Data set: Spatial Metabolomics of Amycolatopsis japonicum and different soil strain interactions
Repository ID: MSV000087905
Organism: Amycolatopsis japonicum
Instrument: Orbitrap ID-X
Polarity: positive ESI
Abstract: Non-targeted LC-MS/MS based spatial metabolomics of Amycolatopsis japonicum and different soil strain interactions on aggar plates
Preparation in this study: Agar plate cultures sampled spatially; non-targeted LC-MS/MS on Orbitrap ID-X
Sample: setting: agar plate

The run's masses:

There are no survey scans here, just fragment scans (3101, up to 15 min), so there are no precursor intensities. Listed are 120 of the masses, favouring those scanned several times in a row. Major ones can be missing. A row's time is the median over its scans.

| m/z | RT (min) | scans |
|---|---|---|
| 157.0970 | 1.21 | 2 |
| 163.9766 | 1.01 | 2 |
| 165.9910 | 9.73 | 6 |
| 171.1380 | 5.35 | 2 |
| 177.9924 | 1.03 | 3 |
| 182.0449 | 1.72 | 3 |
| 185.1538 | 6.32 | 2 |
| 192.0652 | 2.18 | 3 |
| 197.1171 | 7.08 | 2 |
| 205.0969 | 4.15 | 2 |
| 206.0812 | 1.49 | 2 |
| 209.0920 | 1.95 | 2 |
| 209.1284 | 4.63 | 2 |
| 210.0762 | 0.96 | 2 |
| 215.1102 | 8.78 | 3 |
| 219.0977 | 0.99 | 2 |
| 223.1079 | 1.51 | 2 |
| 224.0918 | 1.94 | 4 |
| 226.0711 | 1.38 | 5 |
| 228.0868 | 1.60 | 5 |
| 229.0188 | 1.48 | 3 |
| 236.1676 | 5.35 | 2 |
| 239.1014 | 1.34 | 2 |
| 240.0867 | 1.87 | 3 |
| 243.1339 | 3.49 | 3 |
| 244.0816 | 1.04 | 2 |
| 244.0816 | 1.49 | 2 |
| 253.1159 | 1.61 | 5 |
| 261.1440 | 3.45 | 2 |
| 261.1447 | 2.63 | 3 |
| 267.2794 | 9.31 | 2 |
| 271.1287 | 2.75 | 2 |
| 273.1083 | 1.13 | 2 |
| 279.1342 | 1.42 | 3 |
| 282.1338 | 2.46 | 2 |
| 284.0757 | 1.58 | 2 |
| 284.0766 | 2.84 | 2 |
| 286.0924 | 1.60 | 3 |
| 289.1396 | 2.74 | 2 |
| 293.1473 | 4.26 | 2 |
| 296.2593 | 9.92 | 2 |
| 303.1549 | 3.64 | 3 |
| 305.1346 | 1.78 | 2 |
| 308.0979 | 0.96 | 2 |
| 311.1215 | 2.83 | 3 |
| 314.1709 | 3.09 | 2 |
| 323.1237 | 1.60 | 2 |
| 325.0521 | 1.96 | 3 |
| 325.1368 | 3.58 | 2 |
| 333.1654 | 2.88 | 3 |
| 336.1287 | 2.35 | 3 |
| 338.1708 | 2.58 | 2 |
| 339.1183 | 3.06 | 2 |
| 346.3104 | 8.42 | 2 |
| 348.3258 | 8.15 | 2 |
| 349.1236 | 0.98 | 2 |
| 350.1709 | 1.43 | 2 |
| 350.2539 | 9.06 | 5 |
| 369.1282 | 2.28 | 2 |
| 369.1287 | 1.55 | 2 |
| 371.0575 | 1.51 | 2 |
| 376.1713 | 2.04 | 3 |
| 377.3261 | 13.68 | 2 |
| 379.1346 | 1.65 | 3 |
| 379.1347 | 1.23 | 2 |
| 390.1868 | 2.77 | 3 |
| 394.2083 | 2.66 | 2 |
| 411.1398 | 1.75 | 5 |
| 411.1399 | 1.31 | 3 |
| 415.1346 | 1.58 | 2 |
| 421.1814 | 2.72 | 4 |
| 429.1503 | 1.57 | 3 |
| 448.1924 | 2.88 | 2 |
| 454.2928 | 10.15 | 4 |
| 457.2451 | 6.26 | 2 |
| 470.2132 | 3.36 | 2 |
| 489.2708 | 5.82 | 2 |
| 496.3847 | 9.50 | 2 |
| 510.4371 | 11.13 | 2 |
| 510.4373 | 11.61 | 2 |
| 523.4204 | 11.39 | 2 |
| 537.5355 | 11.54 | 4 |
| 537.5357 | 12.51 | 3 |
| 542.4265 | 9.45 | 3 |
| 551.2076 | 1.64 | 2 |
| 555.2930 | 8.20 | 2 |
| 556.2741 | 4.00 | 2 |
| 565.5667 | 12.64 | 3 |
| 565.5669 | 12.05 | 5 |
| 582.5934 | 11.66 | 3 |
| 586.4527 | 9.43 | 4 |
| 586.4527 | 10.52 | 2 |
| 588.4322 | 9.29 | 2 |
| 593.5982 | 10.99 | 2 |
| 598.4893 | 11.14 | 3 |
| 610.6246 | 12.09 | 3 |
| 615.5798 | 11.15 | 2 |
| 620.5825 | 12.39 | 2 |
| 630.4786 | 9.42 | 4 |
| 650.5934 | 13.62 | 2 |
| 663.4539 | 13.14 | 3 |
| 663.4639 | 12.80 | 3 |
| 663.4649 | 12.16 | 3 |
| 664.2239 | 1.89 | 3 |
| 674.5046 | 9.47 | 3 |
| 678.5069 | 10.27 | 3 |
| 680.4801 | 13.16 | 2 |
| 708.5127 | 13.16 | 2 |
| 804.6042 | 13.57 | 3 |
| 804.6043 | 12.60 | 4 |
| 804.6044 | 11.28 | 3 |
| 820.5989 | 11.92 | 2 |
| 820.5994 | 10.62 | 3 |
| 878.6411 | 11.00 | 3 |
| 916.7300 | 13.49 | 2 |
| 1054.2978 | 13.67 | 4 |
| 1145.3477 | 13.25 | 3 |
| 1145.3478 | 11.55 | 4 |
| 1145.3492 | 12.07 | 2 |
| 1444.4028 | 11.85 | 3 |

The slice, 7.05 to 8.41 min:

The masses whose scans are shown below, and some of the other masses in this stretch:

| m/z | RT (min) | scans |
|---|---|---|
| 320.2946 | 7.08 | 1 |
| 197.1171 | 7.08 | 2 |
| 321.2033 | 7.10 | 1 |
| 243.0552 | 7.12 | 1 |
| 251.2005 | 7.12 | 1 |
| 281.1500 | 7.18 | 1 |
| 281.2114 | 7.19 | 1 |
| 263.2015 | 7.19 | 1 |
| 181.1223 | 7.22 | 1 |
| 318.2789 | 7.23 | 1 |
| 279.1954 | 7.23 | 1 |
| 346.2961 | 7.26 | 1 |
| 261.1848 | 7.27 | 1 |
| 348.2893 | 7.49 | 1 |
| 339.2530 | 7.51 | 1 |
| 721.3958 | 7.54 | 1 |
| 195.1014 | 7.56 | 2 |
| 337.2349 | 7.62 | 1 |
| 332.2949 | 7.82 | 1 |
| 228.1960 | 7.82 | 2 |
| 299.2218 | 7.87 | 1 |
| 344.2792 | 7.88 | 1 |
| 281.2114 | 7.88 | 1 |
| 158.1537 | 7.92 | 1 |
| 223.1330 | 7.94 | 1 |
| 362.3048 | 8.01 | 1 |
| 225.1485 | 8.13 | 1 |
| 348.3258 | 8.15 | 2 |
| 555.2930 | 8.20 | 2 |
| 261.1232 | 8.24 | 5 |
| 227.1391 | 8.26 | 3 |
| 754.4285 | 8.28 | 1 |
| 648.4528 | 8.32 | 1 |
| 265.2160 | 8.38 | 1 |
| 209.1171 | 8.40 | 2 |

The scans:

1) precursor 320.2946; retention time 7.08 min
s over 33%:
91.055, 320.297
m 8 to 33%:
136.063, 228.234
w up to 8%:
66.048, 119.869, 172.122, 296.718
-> The ion is C21H38NO+. Estimated probability 0.91. Class: Benzene and substituted derivatives.
Assigned peaks: 91.055: C7H7+ | 320.297: precursor

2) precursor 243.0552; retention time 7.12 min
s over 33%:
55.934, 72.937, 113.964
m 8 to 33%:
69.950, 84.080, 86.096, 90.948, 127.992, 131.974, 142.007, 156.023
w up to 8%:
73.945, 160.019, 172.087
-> Probably not a sample metabolite as such: iron adduct ion, FeC9H17NO3+. Estimated probability 0.51.

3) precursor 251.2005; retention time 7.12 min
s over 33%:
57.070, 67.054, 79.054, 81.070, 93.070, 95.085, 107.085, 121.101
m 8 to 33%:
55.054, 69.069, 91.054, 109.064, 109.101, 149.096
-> The ion is C16H27O2+. Estimated probability 1.00. Class: Fatty Acyls.
Assigned peaks: 55.054: C4H7+ | 57.070: C4H9+ | 67.054: C5H7+ | 69.069: C5H9+ | 79.054: C6H7+ | 81.070: C6H9+ | 91.054: C7H7+ | 93.070: C7H9+ | 95.085: C7H11+ | 107.085: C8H11+ | 109.064: C7H9O+ | 109.101: C8H13+ | 121.101: C9H13+ | 149.096: C10H13O+

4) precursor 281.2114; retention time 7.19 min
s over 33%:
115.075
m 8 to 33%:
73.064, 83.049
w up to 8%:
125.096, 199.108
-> The ion is C17H29O3+. Another ion of the same compound would help confirm this. Estimated probability 0.91.
Assigned peaks: 73.064: C4H9O+ | 83.049: C5H7O+ | 115.075: C6H11O2+ | 125.096: C8H13O+

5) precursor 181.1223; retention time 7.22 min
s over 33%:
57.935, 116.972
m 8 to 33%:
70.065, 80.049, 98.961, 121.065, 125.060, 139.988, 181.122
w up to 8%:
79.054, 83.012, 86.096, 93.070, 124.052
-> Losses from the precursor: C4H8 to 125.060. Fragments with one fitting formula: 125.060 C7H9O2+, 121.065 C8H9O+, 93.070 C7H9+, 86.096 C5H12N+, 83.012 C4H3O2+, 79.054 C6H7+.

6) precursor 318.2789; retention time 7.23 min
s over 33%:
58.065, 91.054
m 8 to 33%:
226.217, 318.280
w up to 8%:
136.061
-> Ion C21H36NO+, likely [M]+ of C21H36NO; structure open. Estimated probability 0.94. Class: Benzene and substituted derivatives.
Assigned peaks: 58.065: C3H8N+ | 91.054: C7H7+ | 226.217: C14H28NO+ (loss of C7H8) | 318.280: precursor
Structure candidates for C21H36NO [M]+, most likely first: 0.23 CC(=O)CCCCCCCCCC[N+](C)(C)Cc1ccccc1 (in silico) | 0.77 other

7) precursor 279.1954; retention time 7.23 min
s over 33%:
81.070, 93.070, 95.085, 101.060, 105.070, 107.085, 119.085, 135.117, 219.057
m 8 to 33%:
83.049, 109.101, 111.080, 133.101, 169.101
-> The ion is C17H27O3+. Estimated probability 0.99.
Assigned peaks: 81.070: C6H9+ | 83.049: C5H7O+ | 93.070: C7H9+ | 95.085: C7H11+ | 101.060: C5H9O2+ | 105.070: C8H9+ | 107.085: C8H11+ | 109.101: C8H13+ | 111.080: C7H11O+ | 119.085: C9H11+ | 133.101: C10H13+ | 135.117: C10H15+

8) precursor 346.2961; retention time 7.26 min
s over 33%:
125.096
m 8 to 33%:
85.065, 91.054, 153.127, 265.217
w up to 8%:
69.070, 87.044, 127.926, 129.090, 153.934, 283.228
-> Candidate ion formulas, none certain: C19H40NO4+, score 0.51. Under C19H40NO4+: fragments: 265.217 C17H29O2+, 153.127 C10H17O+, 129.090 C7H13O2+, 125.096 C8H13O+, 91.054 C7H7+, 85.065 C5H9O+, 69.070 C5H9+.

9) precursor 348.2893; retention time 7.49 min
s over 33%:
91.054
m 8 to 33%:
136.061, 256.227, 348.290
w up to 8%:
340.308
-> Ion C22H38NO2+, likely [M]+ of C22H38NO2; structure open. Estimated probability 0.87.
Assigned peaks: 91.054: C7H7+ | 256.227: C15H30NO2+ (loss of C7H8) | 348.290: precursor
Structure candidates for C22H38NO2 [M]+, most likely first: 0.14 C[N+](C)(CCCCCCCCCCCCC(=O)O)Cc1ccccc1 (in silico) | 0.86 other

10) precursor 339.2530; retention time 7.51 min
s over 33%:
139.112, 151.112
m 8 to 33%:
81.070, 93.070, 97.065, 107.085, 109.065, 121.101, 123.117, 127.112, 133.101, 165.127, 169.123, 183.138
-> The ion is C20H35O4+. Estimated probability 1.00.
Assigned peaks: 81.070: C6H9+ | 93.070: C7H9+ | 97.065: C6H9O+ | 107.085: C8H11+ | 109.065: C7H9O+ | 121.101: C9H13+ | 123.117: C9H15+ | 127.112: C8H15O+ | 133.101: C10H13+ | 139.112: C9H15O+ | 151.112: C10H15O+ | 165.127: C11H17O+ | 169.123: C10H17O2+ | 183.138: C11H19O2+

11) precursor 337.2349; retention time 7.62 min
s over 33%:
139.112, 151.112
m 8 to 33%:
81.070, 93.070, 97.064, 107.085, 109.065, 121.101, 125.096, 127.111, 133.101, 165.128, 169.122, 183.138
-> Best ion formula, uncertain: C18H34NaO4+. This spectrum alone may not be enough to confirm it. Estimated probability 0.66.
Assigned peaks: 81.070: C6H9+ | 93.070: C7H9+ | 97.064: C6H9O+ | 107.085: C8H11+ | 109.065: C7H9O+ | 121.101: C9H13+ | 125.096: C8H13O+ | 127.111: C8H15O+ | 133.101: C10H13+ | 139.112: C9H15O+ | 151.112: C10H15O+ | 165.128: C11H17O+ | 169.122: C10H17O2+ | 183.138: C11H19O2+

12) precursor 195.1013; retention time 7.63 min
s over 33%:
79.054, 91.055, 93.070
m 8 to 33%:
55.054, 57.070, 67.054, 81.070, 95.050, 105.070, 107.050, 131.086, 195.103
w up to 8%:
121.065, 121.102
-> Ion C11H15O3+, likely [M+H]+ of C11H14O3; structure open. Estimated probability 0.91.
Assigned peaks: 55.054: C4H7+ | 57.070: C4H9+ | 67.054: C5H7+ | 79.054: C6H7+ | 81.070: C6H9+ | 91.055: C7H7+ | 93.070: C7H9+ | 95.050: C6H7O+ | 105.070: C8H9+ (loss of C3H6O3) | 107.050: C7H7O+ (loss of C4H8O2) | 121.065: C8H9O+ (loss of C3H6O2) | 121.102: C9H13+ (loss of C2H2O3) | 131.086: C10H11+ (loss of CH2O2 + H2O) | 195.103: precursor

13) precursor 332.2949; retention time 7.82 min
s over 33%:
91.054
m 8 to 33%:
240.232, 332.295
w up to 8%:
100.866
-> Ion C22H38NO+, likely [M+H]+ of C22H37NO; structure open. Estimated probability 0.77.
Assigned peaks: 91.054: C7H7+ | 240.232: C15H30NO+ (loss of C7H8) | 332.295: precursor
Structure candidates for C22H37NO [M+H]+, most likely first: 0.15 N-Benzylpentadecanamide, CCCCCCCCCCCCCCC(=O)NCc1ccccc1 | 0.03 CC(C)CCC1(CCNCc2ccccc2)CCOC(C(C)C)C1 | 0.82 other

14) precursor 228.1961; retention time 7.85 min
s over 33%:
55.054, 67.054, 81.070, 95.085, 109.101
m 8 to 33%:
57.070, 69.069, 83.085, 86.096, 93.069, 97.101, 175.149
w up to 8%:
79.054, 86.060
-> The ion is C13H26NO2+. Estimated probability 1.00.
Assigned peaks: 55.054: C4H7+ | 57.070: C4H9+ | 67.054: C5H7+ | 69.069: C5H9+ | 79.054: C6H7+ | 81.070: C6H9+ | 83.085: C6H11+ | 86.060: C4H8NO+ | 86.096: C5H12N+ | 93.069: C7H9+ | 95.085: C7H11+ | 97.101: C7H13+ | 109.101: C8H13+ | 175.149: C13H19+ (loss of 2 H2O + NH3)

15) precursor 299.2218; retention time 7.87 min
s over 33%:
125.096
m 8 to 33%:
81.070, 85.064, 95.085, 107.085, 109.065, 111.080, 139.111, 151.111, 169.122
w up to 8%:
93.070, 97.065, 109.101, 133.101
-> Best ion formula, uncertain: C17H31O4+. Estimated probability 0.81.
Assigned peaks: 81.070: C6H9+ | 85.064: C5H9O+ | 93.070: C7H9+ | 95.085: C7H11+ | 97.065: C6H9O+ | 107.085: C8H11+ | 109.065: C7H9O+ | 109.101: C8H13+ | 111.080: C7H11O+ | 125.096: C8H13O+ | 133.101: C10H13+ | 139.111: C9H15O+ | 151.111: C10H15O+ | 169.122: C10H17O2+

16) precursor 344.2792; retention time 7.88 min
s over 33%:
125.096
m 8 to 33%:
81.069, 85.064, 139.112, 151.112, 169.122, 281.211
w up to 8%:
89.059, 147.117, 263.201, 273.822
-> The ion is C19H38NO4+. Estimated probability 0.99.
Assigned peaks: 81.069: C6H9+ | 85.064: C5H9O+ | 125.096: C8H13O+ | 139.112: C9H15O+ | 147.117: C11H15+ | 151.112: C10H15O+ | 169.122: C10H17O2+ | 263.201: C17H27O2+ | 281.211: C17H29O3+

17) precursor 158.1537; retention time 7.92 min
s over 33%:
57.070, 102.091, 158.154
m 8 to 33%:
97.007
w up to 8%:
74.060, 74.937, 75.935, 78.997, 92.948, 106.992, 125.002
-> Ion C9H20NO+, likely [M+H]+ of C9H19NO; structure open. Estimated probability 0.95.
Assigned peaks: 57.070: C4H9+ | 102.091: C5H12NO+ (loss of C4H8) | 158.154: precursor

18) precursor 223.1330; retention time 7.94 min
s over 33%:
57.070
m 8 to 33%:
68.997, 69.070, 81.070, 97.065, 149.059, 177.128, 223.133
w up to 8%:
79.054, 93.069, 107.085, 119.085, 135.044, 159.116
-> The ion is C13H19O3+. Estimated probability 1.00.
Assigned peaks: 57.070: C4H9+ | 68.997: C3HO2+ | 69.070: C5H9+ | 79.054: C6H7+ | 81.070: C6H9+ | 97.065: C6H9O+ | 107.085: C8H11+ | 119.085: C9H11+ | 135.044: C8H7O2+ (loss of C5H12O) | 149.059: C9H9O2+ (loss of C4H10O) | 159.116: C12H15+ (loss of CH2O2 + H2O) | 177.128: C12H17O+ (loss of CH2O2) | 223.133: precursor

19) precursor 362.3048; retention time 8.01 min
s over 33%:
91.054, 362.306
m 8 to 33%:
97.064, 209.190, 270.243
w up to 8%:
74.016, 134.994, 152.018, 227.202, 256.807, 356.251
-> Ion C23H40NO2+, likely [M]+ of C23H40NO2; structure open. Estimated probability 0.83. Class: Benzene and substituted derivatives.
Assigned peaks: 91.054: C7H7+ | 97.064: C6H9O+ | 209.190: C14H25O+ | 270.243: C16H32NO2+ (loss of C7H8) | 362.306: precursor

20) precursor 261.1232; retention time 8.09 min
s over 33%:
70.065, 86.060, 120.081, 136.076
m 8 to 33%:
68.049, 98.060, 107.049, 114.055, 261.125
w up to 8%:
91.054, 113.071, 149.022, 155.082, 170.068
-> The ion is C14H17N2O3+. Estimated probability 1.00. Class: Carboxylic acids and derivatives.
Assigned peaks: 68.049: C4H6N+ | 70.065: C4H8N+ | 86.060: C4H8NO+ | 91.054: C7H7+ | 98.060: C5H8NO+ | 107.049: C7H7O+ | 114.055: C5H8NO2+ | 120.081: C8H10N+ | 136.076: C8H10NO+ | 155.082: C7H11N2O2+ | 261.125: precursor

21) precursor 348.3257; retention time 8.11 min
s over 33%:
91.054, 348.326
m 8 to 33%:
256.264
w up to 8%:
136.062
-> The ion is C23H42NO+. Estimated probability 1.00. Class: Benzene and substituted derivatives.
Assigned peaks: 91.054: C7H7+ | 256.264: C16H34NO+ (loss of C7H8) | 348.326: precursor

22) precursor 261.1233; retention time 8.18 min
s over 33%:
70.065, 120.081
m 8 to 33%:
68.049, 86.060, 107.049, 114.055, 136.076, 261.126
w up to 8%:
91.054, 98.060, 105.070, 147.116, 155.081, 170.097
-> The ion is C14H17N2O3+. Estimated probability 1.00. Class: Carboxylic acids and derivatives.
Assigned peaks: 68.049: C4H6N+ | 70.065: C4H8N+ | 86.060: C4H8NO+ | 98.060: C5H8NO+ | 107.049: C7H7O+ | 114.055: C5H8NO2+ | 120.081: C8H10N+ | 136.076: C8H10NO+ | 155.081: C7H11N2O2+ | 261.126: precursor

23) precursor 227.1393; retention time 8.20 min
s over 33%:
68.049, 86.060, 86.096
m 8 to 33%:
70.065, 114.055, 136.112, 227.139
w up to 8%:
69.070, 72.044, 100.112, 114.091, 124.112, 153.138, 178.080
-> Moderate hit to cyclo(L-Leu-L-4-Hyp), CC(C)CC1NC(=O)C2CC(O)CN2C1=O; C11H18N2O3 as [M+H]+. The formula is firmer than the structure. Belongs to Carboxylic acids and derivatives.
Assigned peaks: 68.049: C4H6N+ | 69.070: C5H9+ | 70.065: C4H8N+ | 72.044: C3H6NO+ | 86.060: C4H8NO+ | 86.096: C5H12N+ | 114.055: C5H8NO2+ | 114.091: C6H12NO+ | 124.112: C8H14N+ | 136.112: C9H14N+ (loss of C2H5NO3) | 153.138: C9H17N2+ (loss of C2H2O3) | 227.139: precursor

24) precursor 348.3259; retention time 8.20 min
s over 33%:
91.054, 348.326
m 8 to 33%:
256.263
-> Ion C23H42NO+, likely [M]+ of C23H42NO; structure open. Estimated probability 0.90. Class: Benzene and substituted derivatives.
Assigned peaks: 91.054: C7H7+ | 256.263: C16H34NO+ (loss of C7H8) | 348.326: precursor
Structure candidates for C23H42NO [M]+, most likely first: 0.16 CCCCCCCCCCCCC(O)C[N+](C)(C)Cc1ccccc1 (in silico) | 0.84 other

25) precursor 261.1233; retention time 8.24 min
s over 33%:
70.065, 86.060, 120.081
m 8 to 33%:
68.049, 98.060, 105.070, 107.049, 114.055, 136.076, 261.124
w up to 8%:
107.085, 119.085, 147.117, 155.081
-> Ion C14H17N2O3+, likely [M+H]+ of C14H16N2O3; structure open. Estimated probability 0.93. Class: Carboxylic acids and derivatives.
Assigned peaks: 68.049: C4H6N+ | 70.065: C4H8N+ | 86.060: C4H8NO+ | 98.060: C5H8NO+ | 105.070: C8H9+ | 107.049: C7H7O+ | 107.085: C8H11+ | 114.055: C5H8NO2+ | 119.085: C9H11+ | 120.081: C8H10N+ | 136.076: C8H10NO+ | 147.117: C11H15+ | 155.081: C7H11N2O2+ | 261.124: precursor

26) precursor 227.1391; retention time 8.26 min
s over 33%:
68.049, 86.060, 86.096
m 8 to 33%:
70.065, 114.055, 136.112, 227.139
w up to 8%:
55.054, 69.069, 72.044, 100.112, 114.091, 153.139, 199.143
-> Tentative: cyclo(L-Leu-L-4-Hyp) (C11H18N2O3, [M+H]+), CC(C)CC1NC(=O)C2CC(O)CN2C1=O, or a close isomer. Class: Carboxylic acids and derivatives.
Assigned peaks: 68.049: C4H6N+ | 86.060: C4H8NO+ | 86.096: C5H12N+ | 114.055: C5H8NO2+ | 114.091: C6H12NO+ | 136.112: C9H14N+ (loss of C2H5NO3) | 153.139: C9H17N2+ (loss of C2H2O3) | 199.143: C10H19N2O2+ (loss of CO) | 227.139: precursor

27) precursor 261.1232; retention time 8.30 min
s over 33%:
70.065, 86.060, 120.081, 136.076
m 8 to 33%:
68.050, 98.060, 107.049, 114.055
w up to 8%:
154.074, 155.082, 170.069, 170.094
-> Ion C14H17N2O3+, likely [M+H]+ of C14H16N2O3; structure open. Estimated probability 0.94. Class: Carboxylic acids and derivatives.
Assigned peaks: 68.050: C4H6N+ | 70.065: C4H8N+ | 86.060: C4H8NO+ | 98.060: C5H8NO+ | 107.049: C7H7O+ | 114.055: C5H8NO2+ | 120.081: C8H10N+ | 136.076: C8H10NO+

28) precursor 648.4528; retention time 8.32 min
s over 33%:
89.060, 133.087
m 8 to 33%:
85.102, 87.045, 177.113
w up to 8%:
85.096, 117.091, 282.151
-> Ion C30H66NO13+, likely [M+NH4]+ of C30H62O13; structure open. Estimated probability 0.77. Class: Organooxygen compounds.
Assigned peaks: 85.102: C6H13+ | 87.045: C4H7O2+ | 89.060: C4H9O2+ | 117.091: C6H13O2+ | 177.113: C8H17O4+
Structure candidates for C30H62O13 [M+NH4]+, most likely first: 0.10 CC(CO)OCC(C)OCC(C)OCC(C)OCC(C)OCC(C)OCCOCCOCCOCCOCCOCCO (in silico) | 0.03 CCCCCCOCCOCCOCCOCCOCCOCCOCCOCCOCCOCCOCCOCCO | 0.87 other

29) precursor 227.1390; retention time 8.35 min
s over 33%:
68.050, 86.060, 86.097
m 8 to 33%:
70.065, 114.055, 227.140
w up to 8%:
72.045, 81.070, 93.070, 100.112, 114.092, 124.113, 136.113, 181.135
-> Formula C11H18N2O3, ion [M+H]+. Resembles cyclo(L-Leu-L-4-Hyp) (CC(C)CC1NC(=O)C2CC(O)CN2C1=O) but not peak for peak; possibly an isomer. Belongs to Carboxylic acids and derivatives.
Assigned peaks: 68.050: C4H6N+ | 70.065: C4H8N+ | 72.045: C3H6NO+ | 81.070: C6H9+ | 86.060: C4H8NO+ | 86.097: C5H12N+ | 93.070: C7H9+ | 114.055: C5H8NO2+ | 114.092: C6H12NO+ | 124.113: C8H14N+ | 136.113: C9H14N+ (loss of C2H5NO3) | 227.140: precursor

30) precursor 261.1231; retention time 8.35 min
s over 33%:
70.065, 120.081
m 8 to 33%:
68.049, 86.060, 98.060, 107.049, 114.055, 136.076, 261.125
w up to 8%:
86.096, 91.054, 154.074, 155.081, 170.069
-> The ion is C14H17N2O3+. Estimated probability 1.00. Class: Carboxylic acids and derivatives.
Assigned peaks: 68.049: C4H6N+ | 70.065: C4H8N+ | 86.060: C4H8NO+ | 98.060: C5H8NO+ | 107.049: C7H7O+ | 114.055: C5H8NO2+ | 120.081: C8H10N+ | 136.076: C8H10NO+ | 155.081: C7H11N2O2+ | 261.125: precursor

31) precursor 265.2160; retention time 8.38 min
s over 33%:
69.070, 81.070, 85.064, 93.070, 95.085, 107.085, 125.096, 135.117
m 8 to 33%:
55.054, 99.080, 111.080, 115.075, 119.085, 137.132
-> The ion is C17H29O2+. Estimated probability 0.99.
Assigned peaks: 55.054: C4H7+ | 69.070: C5H9+ | 81.070: C6H9+ | 85.064: C5H9O+ | 93.070: C7H9+ | 95.085: C7H11+ | 99.080: C6H11O+ | 107.085: C8H11+ | 111.080: C7H11O+ | 115.075: C6H11O2+ | 119.085: C9H11+ | 125.096: C8H13O+ | 135.117: C10H15+ | 137.132: C10H17+

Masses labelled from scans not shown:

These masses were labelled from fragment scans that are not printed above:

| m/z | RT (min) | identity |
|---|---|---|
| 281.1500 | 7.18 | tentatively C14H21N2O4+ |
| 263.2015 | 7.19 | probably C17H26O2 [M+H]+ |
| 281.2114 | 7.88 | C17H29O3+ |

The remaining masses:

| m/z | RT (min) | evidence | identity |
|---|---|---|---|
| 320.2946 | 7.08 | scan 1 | C21H38NO+ |
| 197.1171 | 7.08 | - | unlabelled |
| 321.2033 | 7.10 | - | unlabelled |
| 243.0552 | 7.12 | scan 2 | probably an iron adduct ion |
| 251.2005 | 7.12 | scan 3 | C16H27O2+ |
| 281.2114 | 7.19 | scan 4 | probably C17H29O3+ |
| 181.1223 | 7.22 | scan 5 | unlabelled |
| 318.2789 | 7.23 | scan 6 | probably C21H36NO [M]+ |
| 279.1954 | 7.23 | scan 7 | C17H27O3+ |
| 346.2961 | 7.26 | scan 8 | unlabelled |
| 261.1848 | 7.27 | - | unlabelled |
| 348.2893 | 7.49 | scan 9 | probably C22H38NO2 [M]+ |
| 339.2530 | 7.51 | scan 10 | C20H35O4+ |
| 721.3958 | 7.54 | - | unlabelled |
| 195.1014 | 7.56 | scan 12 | probably C11H14O3 [M+H]+ |
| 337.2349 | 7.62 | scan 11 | tentatively C18H34NaO4+ |
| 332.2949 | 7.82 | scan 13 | probably C22H37NO [M+H]+ |
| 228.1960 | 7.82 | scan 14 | C13H26NO2+ |
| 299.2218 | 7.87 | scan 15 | tentatively C17H31O4+ |
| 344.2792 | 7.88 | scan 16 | C19H38NO4+ |
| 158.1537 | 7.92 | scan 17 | probably C9H19NO [M+H]+ |
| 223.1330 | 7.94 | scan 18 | C13H19O3+ |
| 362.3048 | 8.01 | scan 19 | probably C23H40NO2 [M]+ |
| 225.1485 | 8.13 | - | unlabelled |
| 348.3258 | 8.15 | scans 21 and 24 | probably C23H42NO [M]+ |
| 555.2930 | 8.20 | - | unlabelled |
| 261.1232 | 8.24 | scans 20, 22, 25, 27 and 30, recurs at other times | probably C14H16N2O3 [M+H]+ (perhaps background, or a peak's tail) |
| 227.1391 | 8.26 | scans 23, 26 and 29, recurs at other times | tentatively cyclo(L-Leu-L-4-Hyp) or an isomer, C11H18N2O3 [M+H]+ (perhaps background, or a peak's tail) |
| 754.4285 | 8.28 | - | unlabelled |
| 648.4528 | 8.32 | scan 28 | probably C30H62O13 [M+NH4]+ |
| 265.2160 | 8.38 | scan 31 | C17H29O2+ |
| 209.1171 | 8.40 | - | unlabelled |